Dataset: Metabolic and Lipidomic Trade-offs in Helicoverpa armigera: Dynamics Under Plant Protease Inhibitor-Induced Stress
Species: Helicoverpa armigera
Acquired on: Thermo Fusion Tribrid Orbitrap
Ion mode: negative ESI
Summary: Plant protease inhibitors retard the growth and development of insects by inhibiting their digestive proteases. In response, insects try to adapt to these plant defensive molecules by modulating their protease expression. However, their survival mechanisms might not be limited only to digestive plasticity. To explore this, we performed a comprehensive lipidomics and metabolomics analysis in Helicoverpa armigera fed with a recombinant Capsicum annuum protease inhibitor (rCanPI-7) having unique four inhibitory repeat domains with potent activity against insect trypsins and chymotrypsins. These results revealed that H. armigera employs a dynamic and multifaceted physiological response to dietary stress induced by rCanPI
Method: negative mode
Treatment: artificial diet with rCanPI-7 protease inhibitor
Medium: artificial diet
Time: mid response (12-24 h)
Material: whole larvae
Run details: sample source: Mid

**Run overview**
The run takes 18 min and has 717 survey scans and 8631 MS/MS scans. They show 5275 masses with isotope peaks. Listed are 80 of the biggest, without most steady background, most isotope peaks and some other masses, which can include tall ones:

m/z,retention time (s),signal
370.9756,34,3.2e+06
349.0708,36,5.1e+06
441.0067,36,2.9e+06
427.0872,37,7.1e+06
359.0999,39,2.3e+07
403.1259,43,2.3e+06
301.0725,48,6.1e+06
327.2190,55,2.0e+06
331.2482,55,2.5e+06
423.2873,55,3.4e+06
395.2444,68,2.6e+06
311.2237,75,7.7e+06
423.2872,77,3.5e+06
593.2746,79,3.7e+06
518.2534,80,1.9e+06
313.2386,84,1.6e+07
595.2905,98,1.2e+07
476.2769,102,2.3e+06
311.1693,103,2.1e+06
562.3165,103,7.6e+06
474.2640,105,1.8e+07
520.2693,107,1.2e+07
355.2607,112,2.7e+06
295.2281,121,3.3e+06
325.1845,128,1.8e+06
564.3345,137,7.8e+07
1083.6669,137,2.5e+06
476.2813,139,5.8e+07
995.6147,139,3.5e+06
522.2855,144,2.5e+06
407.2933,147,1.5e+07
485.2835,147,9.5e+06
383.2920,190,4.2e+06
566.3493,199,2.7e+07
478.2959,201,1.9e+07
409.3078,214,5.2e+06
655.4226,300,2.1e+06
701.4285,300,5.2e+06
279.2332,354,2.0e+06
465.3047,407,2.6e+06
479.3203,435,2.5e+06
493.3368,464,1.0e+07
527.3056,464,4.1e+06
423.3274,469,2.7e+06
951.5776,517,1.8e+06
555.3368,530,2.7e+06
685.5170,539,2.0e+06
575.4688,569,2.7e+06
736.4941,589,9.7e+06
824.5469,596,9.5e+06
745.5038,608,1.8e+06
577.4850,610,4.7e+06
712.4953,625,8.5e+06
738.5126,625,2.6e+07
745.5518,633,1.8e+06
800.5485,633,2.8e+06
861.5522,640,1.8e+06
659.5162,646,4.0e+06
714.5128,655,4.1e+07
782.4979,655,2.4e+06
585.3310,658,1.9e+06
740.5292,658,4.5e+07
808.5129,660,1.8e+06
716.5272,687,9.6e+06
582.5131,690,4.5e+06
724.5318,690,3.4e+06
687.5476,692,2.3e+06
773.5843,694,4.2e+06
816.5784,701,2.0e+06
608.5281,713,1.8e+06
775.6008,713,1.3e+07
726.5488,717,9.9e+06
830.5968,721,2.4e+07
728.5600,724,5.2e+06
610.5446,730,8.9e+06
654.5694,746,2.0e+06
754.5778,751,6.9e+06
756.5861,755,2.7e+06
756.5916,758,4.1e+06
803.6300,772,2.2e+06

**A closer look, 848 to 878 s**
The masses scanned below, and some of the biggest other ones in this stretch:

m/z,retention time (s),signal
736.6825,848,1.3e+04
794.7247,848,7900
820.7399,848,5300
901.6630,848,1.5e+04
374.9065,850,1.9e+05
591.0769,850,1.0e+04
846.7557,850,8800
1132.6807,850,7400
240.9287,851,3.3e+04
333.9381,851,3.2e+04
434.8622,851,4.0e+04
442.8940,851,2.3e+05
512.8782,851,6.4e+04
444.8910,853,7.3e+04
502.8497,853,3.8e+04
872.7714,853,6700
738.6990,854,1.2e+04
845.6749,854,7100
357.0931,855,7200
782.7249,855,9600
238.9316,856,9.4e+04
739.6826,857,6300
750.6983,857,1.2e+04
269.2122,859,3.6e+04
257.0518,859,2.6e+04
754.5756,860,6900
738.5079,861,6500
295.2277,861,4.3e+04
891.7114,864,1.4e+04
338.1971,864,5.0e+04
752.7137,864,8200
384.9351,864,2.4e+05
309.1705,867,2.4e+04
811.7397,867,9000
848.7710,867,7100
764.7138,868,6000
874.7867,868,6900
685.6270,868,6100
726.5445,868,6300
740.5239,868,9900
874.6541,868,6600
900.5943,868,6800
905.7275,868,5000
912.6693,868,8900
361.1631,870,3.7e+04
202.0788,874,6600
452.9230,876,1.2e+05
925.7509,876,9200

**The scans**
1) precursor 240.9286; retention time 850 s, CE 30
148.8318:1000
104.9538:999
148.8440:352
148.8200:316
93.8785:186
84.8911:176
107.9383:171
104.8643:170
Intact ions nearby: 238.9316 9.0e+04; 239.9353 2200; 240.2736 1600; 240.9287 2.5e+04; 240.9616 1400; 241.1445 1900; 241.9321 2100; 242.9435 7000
Reads as inorganic or metal-containing ion.

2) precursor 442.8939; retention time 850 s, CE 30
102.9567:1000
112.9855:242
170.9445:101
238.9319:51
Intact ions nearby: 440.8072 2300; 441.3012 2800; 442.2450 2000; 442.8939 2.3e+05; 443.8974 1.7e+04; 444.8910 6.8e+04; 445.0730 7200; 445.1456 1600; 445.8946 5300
Reads as inorganic or metal-containing ion.

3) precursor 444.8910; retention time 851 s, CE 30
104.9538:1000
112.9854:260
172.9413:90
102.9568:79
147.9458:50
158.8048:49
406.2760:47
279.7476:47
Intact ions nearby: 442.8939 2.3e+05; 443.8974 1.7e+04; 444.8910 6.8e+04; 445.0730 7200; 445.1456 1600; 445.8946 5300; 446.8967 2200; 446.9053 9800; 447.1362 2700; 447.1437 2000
Reads as inorganic or metal-containing ion.

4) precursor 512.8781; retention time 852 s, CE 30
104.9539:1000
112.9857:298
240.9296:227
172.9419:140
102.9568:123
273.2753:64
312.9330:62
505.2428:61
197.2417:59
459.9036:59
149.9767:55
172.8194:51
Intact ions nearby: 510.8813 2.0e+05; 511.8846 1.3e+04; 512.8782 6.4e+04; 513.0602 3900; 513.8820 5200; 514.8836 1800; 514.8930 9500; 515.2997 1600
Reads as inorganic or metal-containing ion.

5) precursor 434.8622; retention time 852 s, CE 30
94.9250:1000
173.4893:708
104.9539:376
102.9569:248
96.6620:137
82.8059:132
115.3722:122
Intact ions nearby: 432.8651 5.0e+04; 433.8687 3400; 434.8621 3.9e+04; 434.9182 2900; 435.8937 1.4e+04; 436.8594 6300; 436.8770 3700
Reads as inorganic or metal-containing ion.

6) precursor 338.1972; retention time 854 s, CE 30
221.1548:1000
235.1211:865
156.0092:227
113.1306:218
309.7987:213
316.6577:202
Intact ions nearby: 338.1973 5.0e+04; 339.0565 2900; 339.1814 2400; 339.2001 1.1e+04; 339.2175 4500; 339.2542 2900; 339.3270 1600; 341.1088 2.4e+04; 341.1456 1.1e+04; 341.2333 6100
Best ion formula, uncertain: C18H28NO5-. A better scan would help confirm this.
Peaks:
  221.1548 C14H21O2-
  235.1211 C13H17NO3-•

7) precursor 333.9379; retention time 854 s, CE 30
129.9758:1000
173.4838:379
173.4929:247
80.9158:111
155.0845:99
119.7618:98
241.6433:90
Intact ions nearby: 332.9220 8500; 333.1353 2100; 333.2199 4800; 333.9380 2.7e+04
Reads as inorganic or metal-containing ion. A better scan would help confirm this.

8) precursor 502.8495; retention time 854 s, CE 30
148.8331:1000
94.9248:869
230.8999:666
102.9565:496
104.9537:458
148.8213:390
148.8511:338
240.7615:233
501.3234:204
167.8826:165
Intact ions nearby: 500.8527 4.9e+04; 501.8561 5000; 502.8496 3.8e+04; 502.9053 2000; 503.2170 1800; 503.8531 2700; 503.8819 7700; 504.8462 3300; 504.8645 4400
Reads as inorganic or metal-containing ion.

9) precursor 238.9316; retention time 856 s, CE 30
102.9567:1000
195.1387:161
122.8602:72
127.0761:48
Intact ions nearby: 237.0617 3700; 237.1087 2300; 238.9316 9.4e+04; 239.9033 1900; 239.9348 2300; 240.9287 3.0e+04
Reads as inorganic or metal-containing ion.

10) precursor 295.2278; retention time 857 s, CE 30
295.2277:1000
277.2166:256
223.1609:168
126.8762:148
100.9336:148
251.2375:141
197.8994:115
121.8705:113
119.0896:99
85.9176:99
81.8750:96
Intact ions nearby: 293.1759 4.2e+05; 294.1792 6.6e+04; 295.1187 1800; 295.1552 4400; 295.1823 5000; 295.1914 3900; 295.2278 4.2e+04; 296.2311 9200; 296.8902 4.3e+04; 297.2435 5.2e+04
Best ion formula, uncertain: C18H31O3-.

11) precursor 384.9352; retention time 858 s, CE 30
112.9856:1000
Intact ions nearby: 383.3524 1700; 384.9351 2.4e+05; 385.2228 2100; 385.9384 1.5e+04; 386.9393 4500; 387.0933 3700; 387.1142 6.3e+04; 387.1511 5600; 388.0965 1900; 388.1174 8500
Reads as inorganic or metal-containing ion.

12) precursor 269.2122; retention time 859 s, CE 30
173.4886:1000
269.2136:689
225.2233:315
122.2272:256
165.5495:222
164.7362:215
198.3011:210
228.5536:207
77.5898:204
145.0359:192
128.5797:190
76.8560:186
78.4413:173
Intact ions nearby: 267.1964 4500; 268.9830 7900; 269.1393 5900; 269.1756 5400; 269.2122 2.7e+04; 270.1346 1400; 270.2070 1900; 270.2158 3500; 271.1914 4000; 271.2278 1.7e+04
Best ion formula, uncertain: C16H29O3-. A better scan would help confirm this. Much of the strong signal is not assigned to this ion.

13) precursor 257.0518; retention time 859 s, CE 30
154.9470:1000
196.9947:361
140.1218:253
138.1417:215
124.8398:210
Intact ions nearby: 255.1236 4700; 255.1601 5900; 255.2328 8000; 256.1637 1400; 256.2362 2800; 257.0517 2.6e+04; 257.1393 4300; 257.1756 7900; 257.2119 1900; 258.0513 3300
Reads as inorganic or metal-containing ion. A better scan would help confirm this.

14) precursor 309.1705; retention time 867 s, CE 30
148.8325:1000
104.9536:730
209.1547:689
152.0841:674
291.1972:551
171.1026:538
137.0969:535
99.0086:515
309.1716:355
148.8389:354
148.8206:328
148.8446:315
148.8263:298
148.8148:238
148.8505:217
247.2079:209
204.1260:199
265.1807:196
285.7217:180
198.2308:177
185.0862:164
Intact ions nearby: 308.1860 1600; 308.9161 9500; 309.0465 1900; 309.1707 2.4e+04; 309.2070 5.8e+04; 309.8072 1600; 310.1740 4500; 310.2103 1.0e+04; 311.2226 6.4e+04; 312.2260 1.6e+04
Best ion formula, uncertain: C17H25O5-. The call may need more than this one scan. Much of the strong signal is not assigned to this ion. The spectrum may be mixed.

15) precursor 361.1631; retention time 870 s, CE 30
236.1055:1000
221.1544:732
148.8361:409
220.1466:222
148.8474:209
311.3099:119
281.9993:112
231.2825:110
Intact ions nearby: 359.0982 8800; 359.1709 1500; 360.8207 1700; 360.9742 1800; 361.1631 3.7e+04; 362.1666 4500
Best ion formula, uncertain: C18H26NaO6-. This ion alone may not settle the call.

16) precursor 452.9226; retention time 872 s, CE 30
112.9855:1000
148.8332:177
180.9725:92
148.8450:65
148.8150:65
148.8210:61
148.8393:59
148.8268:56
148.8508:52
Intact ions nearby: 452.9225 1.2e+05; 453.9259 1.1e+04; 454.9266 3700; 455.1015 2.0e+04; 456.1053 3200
Reads as salt cluster ion (C7H7O14Na6-).

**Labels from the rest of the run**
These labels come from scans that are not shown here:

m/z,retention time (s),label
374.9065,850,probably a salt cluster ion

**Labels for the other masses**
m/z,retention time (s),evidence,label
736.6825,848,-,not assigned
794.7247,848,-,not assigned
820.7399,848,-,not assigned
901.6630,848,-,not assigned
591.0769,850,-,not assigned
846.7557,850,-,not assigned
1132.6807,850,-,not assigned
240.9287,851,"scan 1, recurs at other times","probably an inorganic or metal-containing ion (perhaps background, or a peak's tail)"
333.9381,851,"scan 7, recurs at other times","probably an inorganic or metal-containing ion (perhaps background, or a peak's tail)"
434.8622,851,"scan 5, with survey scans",probably an isotope peak of 432.8652
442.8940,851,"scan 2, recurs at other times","probably an inorganic or metal-containing ion (perhaps background, or a peak's tail)"
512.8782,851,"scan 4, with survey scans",probably an isotope peak of 510.8814
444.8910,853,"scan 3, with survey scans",probably an isotope peak of 442.8940
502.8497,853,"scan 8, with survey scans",probably an isotope peak of 500.8527
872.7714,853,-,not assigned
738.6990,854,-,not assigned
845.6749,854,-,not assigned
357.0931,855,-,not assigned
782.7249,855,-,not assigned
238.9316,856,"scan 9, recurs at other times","probably an inorganic or metal-containing ion (perhaps background, or a peak's tail)"
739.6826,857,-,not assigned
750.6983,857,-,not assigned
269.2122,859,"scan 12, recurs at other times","tentatively C16H29O3- (the spectrum may be mixed) (perhaps background, or a peak's tail)"
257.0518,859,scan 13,probably an inorganic or metal-containing ion
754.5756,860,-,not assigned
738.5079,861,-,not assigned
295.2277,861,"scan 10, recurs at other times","tentatively C18H31O3- (perhaps background, or a peak's tail)"
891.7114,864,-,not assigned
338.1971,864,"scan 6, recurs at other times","tentatively C18H28NO5- (perhaps background, or a peak's tail)"
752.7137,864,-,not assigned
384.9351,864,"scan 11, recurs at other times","probably an inorganic or metal-containing ion (perhaps background, or a peak's tail)"
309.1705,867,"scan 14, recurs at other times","tentatively C17H25O5- (the spectrum may be mixed) (perhaps background, or a peak's tail)"
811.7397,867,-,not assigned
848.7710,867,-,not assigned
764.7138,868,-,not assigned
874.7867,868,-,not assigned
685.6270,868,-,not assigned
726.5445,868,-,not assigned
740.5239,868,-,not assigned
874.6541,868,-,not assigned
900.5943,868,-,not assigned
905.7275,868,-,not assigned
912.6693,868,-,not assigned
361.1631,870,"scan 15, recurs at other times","tentatively C18H26NaO6- (perhaps background, or a peak's tail)"
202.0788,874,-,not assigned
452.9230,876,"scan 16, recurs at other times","probably a salt cluster ion (perhaps background, or a peak's tail)"
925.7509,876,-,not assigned